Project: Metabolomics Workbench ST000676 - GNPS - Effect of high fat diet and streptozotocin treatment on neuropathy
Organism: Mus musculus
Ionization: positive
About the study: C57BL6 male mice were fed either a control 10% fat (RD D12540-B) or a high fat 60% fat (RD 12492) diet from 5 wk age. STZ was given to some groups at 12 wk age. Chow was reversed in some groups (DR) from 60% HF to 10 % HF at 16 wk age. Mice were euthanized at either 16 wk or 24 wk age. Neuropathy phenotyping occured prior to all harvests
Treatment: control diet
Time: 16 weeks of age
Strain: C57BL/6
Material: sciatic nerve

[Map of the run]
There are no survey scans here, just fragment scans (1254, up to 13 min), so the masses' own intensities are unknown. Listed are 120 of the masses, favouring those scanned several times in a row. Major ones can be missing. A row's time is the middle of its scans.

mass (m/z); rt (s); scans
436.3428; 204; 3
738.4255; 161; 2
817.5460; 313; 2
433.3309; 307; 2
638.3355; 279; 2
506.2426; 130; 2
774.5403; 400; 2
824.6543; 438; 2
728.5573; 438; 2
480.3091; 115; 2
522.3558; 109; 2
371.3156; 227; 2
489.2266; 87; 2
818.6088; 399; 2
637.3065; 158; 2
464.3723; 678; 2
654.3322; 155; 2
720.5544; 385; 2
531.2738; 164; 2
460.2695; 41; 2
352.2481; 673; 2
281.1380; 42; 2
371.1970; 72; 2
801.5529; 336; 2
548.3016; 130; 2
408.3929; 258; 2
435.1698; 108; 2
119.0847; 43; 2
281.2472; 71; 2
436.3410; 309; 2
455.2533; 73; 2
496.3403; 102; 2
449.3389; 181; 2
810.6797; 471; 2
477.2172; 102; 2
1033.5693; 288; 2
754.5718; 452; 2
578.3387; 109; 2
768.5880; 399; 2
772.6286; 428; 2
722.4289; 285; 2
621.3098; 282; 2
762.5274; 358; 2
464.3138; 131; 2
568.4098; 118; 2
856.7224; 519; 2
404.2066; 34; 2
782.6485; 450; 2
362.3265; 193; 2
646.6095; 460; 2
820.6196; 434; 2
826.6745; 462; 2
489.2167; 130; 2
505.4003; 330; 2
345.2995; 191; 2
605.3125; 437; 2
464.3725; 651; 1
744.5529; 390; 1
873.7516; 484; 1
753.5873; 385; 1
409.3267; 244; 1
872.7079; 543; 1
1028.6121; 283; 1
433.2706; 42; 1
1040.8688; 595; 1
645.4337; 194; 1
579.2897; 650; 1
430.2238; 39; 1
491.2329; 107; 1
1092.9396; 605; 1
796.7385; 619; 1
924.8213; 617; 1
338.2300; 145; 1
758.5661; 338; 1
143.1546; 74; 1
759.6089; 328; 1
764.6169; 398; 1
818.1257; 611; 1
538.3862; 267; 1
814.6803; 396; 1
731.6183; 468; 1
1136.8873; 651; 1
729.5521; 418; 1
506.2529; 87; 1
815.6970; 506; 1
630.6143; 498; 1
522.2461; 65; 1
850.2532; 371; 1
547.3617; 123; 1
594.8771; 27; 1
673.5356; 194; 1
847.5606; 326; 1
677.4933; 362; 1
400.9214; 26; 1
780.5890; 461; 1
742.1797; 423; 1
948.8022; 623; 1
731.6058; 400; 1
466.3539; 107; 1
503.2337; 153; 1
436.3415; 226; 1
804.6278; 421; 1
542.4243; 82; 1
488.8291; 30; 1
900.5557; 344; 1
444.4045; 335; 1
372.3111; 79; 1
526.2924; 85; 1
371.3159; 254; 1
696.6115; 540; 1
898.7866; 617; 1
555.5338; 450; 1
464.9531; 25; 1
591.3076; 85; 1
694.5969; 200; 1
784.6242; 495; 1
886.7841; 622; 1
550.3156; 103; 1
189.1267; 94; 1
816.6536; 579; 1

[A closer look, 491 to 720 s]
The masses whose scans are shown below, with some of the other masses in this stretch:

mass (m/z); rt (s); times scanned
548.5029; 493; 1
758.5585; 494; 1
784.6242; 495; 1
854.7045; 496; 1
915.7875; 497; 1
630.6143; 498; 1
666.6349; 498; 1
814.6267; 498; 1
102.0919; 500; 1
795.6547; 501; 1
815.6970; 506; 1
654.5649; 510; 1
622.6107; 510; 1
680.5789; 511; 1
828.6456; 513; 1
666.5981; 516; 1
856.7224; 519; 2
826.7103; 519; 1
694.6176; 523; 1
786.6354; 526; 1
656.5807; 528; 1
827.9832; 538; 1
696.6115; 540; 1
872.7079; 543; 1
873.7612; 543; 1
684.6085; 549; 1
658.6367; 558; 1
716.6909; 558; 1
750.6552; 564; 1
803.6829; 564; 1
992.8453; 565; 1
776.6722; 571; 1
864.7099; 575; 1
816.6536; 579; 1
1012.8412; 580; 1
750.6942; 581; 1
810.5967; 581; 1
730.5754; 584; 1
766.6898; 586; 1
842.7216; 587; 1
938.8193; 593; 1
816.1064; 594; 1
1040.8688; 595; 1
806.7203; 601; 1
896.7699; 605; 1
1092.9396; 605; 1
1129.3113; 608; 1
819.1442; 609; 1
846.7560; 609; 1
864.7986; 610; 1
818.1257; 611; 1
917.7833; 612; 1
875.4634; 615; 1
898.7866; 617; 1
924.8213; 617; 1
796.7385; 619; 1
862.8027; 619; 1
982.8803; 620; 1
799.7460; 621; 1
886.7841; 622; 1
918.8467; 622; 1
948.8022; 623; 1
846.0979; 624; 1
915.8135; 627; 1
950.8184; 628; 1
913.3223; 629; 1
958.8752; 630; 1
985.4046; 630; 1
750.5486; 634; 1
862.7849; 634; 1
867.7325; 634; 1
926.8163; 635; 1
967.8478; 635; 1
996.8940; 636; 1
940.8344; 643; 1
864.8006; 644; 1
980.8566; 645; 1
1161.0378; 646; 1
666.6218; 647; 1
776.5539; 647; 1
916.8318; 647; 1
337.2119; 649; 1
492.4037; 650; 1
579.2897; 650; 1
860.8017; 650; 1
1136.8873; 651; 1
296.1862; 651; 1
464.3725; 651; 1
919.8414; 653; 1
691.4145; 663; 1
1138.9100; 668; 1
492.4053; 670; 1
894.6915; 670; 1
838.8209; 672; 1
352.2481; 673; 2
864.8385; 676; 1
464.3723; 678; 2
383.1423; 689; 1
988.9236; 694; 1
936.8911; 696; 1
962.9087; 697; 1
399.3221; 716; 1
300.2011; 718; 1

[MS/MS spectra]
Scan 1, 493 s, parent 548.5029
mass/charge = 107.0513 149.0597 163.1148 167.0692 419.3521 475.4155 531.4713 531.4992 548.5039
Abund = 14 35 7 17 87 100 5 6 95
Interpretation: [M+NH4]+ of C35H62O3; probably Irganox 1076, CCCCCCCCCCCCCCCCCCOC(=O)CCc1cc(C(C)(C)C)c(O)c(C(C)(C)C)c1 or a near isomer. Class: Fatty Acyls.

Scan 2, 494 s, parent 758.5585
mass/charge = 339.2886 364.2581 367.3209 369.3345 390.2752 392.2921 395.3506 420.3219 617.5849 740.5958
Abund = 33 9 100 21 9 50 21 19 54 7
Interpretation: Tentative formulas, best first: C45H76NO8+ 0.10.

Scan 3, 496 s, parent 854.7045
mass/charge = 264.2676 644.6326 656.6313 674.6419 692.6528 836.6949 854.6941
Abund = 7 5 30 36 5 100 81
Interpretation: Tentatively the lipid HexCer 44:2;O3 (C50H95NO9, [M+H]+).

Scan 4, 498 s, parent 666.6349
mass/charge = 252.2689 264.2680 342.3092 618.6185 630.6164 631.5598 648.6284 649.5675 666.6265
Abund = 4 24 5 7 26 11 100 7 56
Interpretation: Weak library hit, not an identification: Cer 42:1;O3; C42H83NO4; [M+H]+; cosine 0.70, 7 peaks. Tentative formulas, best first: C42H84NO4+ 0.19. Neutral losses: 2 H2O to 630.6164.

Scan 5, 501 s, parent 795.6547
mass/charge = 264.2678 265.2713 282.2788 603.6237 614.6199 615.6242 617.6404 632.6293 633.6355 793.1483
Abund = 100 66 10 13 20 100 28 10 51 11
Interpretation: Ion formula probably C47H88NO8+. The selected precursor is its M+1 isotope peak.

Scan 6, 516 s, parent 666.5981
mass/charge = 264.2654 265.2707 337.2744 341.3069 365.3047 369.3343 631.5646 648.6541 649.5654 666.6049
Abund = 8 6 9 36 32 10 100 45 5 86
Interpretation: The ion is C41H80NO5+. Class: Glycerolipids.

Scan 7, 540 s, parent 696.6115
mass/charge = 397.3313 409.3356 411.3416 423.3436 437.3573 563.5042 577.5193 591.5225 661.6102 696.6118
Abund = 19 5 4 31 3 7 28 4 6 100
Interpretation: Level 3: TG 39:1 | C42H78O6 | [M+NH4]+. Only the total of carbons and double bonds is known.

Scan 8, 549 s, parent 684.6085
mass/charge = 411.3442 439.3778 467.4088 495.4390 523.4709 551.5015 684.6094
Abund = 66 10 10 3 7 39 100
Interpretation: Ion C41H82NO6+, likely [M+NH4]+ of C41H78O6; structure open. Class: Glycerolipids.

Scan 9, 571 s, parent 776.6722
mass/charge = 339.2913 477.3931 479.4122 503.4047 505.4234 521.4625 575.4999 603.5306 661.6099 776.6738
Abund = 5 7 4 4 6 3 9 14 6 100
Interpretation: The ion is C48H90NO6+. Class: Glycerolipids.

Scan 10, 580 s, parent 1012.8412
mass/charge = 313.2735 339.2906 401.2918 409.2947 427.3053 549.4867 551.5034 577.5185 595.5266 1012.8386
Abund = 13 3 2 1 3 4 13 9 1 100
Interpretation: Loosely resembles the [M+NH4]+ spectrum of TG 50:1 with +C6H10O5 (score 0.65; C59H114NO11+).

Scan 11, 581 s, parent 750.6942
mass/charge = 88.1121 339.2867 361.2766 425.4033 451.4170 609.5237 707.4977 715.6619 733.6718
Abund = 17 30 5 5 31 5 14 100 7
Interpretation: The ion is C47H92NO5+. Class: Glycerolipids.

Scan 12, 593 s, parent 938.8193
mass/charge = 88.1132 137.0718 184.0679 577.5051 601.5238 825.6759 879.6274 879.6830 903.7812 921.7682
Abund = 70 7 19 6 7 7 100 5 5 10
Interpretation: The ion is C60H108NO6+. A better scan would help confirm this.

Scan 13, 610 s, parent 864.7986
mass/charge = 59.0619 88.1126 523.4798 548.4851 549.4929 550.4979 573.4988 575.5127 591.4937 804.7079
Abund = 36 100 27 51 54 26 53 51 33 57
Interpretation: Ion formula probably C54H106NO6+. Class: Glycerolipids.

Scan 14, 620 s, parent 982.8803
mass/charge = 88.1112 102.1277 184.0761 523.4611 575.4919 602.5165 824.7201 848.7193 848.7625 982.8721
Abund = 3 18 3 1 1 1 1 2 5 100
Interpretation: The ion is C63H116NO6+. Class: Glycerolipids. A better scan would help confirm this.

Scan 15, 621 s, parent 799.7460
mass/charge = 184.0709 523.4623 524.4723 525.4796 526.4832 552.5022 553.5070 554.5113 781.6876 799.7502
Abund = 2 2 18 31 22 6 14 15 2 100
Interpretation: Ion formula probably C48H99N2O6+. Another ion of the same compound would help confirm this.

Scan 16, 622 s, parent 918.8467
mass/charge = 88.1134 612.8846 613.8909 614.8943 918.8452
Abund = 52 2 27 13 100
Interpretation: Ion formula probably C58H112NO6+. A better scan would help confirm this.

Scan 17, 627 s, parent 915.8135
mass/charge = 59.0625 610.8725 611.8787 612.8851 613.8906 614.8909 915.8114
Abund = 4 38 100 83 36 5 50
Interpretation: The ion is C57H107N2O6+. Another ion of the same compound would help confirm this. Much of the strong signal is not assigned to this ion.

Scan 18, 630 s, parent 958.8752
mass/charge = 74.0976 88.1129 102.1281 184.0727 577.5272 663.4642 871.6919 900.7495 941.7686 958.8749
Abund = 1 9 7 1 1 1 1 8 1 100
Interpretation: The ion is C61H116NO6+. A better scan would help confirm this.

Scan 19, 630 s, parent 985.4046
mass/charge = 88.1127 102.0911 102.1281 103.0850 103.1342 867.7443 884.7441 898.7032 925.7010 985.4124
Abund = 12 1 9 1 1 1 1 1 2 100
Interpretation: Low-mass fragments fit 102.1281 C6H16N+, 88.1127 C5H14N+.

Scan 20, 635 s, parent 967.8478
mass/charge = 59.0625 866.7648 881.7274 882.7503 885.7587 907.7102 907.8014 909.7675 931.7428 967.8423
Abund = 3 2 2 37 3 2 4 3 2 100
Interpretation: Ion formula probably C61H111N2O6+. Another ion of the same compound would help confirm this.

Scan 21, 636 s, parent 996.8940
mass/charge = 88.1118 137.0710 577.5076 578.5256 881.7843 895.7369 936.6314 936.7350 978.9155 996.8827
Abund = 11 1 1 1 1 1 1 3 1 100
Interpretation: Ion formula probably C64H118NO6+.

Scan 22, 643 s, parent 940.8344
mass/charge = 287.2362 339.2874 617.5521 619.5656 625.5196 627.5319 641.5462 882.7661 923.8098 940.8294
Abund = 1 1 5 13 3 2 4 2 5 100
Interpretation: Level 3: TG 57:5 | C60H106O6 | [M+NH4]+. Sum composition; the individual chains are not resolved.

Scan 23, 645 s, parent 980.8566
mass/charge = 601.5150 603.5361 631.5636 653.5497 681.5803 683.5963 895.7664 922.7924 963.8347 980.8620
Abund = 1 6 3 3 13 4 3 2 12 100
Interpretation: Ion formula probably C63H112NO6+. The selected precursor is its M+2 isotope peak.

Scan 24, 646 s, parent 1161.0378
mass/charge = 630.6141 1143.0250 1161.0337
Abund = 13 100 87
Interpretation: Ion C72H138NO9+, likely [M+H]+ of C72H137NO9; structure open.

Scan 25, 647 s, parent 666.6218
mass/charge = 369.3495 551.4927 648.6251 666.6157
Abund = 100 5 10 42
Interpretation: Likely the lipid CE 18:2 (C45H76O2, [M+NH4]+). A better scan would help confirm this.

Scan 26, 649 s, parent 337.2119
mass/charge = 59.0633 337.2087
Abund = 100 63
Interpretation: The ion is C18H29N2O4+. Another ion of the same compound would help confirm this. Much of the strong signal is not assigned to this ion.

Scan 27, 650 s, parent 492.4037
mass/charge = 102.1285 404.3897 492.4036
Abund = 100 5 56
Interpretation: Ion formula probably C30H54NO4+.

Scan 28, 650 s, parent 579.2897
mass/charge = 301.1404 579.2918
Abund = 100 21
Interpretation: Ion formula probably C32H44NaO8+. A better scan would help confirm this.

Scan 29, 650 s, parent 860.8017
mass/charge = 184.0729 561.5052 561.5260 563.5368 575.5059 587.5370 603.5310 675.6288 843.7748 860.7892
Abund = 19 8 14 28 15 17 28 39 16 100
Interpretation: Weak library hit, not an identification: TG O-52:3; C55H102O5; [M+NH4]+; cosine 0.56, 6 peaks. Neutral losses: NH3 to 843.7748.

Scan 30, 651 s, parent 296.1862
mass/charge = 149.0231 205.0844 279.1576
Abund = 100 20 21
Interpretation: [M+NH4]+ of C16H22O4; probably Dibutyl phthalate, CCCCOC(=O)c1ccccc1C(=O)OCCCC or a near isomer. Class: Benzene and substituted derivatives.
Candidates for C16H22O4 [M+NH4]+, with the chance of each: Dibutyl phthalate, CCCCOC(=O)c1ccccc1C(=O)OCCCC 0.45; Diisobutyl phthalate, CC(C)COC(=O)c1ccccc1C(=O)OCC(C)C 0.03; not listed 0.52

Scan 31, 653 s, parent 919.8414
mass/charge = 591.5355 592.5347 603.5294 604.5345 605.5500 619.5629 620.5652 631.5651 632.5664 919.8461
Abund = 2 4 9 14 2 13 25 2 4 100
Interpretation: Ion formula probably C57H111N2O6+. Another ion of the same compound would help confirm this.

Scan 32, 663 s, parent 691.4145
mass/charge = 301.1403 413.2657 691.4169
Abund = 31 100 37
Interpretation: Ion formula probably C40H60NaO8+. A better scan would help confirm this.

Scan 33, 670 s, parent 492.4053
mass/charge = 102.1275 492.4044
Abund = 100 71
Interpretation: Ion formula probably C30H54NO4+.

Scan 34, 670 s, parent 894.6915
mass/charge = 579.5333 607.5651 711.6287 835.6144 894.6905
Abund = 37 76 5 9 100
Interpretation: Likely the lipid PC 42:1 (C50H98NO8P, [M+Na]+).

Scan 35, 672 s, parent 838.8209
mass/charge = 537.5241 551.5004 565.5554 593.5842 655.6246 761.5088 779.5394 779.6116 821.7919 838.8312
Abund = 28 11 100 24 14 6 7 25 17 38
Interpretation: Ion formula probably C53H108NO5+.

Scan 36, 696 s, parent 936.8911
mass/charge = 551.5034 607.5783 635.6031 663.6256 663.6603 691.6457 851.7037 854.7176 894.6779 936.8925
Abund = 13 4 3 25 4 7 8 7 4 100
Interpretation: The ion is C59H118NO6+. Class: Glycerolipids.

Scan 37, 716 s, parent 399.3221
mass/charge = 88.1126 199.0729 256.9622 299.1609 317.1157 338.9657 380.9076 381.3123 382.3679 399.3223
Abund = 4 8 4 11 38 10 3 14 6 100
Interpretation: Neutral losses: H2O to 381.3123. Low-mass fragments fit 88.1126 C5H14N+.

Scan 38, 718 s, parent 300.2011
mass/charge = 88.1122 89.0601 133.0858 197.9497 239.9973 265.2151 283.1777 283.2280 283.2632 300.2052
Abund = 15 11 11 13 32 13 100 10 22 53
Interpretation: Low-mass fragments fit 89.0601 C4H9O2+, 88.1122 C5H14N+.

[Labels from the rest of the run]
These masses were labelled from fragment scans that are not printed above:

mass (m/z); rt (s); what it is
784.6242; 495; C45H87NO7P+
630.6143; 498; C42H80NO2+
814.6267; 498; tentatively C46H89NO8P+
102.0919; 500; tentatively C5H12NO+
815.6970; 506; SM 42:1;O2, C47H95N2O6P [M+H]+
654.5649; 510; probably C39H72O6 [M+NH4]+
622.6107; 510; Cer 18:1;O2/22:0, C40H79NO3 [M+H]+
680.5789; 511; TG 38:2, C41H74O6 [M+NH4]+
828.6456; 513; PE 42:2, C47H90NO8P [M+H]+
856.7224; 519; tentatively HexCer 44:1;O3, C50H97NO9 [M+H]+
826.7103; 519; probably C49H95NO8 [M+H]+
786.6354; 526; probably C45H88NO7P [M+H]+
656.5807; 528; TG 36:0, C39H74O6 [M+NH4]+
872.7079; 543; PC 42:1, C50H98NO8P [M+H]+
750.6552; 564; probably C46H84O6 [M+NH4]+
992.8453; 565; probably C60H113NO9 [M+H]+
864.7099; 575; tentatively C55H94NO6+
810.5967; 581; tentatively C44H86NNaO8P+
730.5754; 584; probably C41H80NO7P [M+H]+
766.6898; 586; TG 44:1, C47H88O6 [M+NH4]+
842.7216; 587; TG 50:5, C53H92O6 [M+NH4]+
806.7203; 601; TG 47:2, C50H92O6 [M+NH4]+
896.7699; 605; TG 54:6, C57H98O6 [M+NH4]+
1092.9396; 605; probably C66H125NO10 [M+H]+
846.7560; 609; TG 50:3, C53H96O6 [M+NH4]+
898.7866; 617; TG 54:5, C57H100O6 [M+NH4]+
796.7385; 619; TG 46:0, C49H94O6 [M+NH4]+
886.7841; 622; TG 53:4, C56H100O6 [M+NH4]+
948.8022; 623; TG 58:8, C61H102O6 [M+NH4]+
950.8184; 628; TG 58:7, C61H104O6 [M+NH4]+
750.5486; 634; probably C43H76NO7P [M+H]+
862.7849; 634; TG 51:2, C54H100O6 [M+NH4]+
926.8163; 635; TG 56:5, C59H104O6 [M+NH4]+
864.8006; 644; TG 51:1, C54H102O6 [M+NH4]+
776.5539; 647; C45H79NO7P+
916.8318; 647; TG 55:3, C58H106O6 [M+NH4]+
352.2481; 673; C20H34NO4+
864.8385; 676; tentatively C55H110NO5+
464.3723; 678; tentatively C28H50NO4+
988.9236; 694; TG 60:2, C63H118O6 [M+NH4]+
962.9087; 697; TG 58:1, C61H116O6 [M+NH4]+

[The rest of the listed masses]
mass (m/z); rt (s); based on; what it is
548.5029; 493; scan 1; likely Irganox 1076 or an isomer, C35H62O3 [M+NH4]+, usually a lab contaminant
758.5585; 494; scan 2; unassigned
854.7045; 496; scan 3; tentatively HexCer 44:2;O3, C50H95NO9 [M+H]+
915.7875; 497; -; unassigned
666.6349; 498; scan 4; unassigned
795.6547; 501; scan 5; perhaps an isotope peak of C47H88NO8+
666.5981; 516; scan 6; C41H80NO5+
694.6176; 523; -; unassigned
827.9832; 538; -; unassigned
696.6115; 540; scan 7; TG 39:1, C42H78O6 [M+NH4]+
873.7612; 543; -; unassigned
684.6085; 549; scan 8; probably C41H78O6 [M+NH4]+
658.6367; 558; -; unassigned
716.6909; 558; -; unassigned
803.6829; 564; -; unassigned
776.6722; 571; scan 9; C48H90NO6+
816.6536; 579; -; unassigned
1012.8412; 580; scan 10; unassigned
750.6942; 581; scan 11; C47H92NO5+
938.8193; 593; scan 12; probably C60H108NO6+
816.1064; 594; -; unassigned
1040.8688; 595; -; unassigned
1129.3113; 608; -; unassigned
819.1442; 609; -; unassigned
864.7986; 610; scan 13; tentatively C54H106NO6+
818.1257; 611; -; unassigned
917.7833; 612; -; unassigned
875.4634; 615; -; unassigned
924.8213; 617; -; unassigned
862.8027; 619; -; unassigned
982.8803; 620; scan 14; probably C63H116NO6+
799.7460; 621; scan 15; tentatively C48H99N2O6+
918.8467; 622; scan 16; tentatively C58H112NO6+
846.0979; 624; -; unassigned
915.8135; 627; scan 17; probably C57H107N2O6+ (the spectrum may be mixed)
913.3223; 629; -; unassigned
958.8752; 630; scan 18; probably C61H116NO6+
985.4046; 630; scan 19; unassigned
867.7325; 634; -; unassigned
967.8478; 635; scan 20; tentatively C61H111N2O6+
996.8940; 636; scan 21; tentatively C64H118NO6+
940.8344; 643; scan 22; TG 57:5, C60H106O6 [M+NH4]+
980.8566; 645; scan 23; perhaps an isotope peak of C63H112NO6+
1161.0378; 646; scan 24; probably C72H137NO9 [M+H]+
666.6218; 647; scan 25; likely CE 18:2, C45H76O2 [M+NH4]+
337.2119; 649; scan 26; probably C18H29N2O4+ (the spectrum may be mixed)
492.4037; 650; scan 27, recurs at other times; tentatively C30H54NO4+ (perhaps background, or a peak's tail)
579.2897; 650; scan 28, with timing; probably [2M+Na]+ of the molecule that gives 296.1862 (likely Dibutyl phthalate or an isomer), usually a lab contaminant
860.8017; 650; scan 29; unassigned
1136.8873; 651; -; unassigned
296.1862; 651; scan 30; likely Dibutyl phthalate or an isomer, C16H22O4 [M+NH4]+, usually a lab contaminant
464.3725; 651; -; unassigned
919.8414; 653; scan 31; tentatively C57H111N2O6+
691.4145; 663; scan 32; tentatively C40H60NaO8+
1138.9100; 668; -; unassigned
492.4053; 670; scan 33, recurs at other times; tentatively C30H54NO4+ (perhaps background, or a peak's tail)
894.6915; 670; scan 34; likely PC 42:1, C50H98NO8P [M+Na]+
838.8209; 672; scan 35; tentatively C53H108NO5+
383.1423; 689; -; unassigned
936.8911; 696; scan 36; C59H118NO6+
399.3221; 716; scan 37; unassigned
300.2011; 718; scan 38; unassigned

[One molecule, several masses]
- At 651 s, 2 masses probably come from one molecule, likely Dibutyl phthalate or an isomer (C16H22O4), usually a lab contaminant: 296.1862 [M+NH4]+ and 579.2897 [2M+Na]+.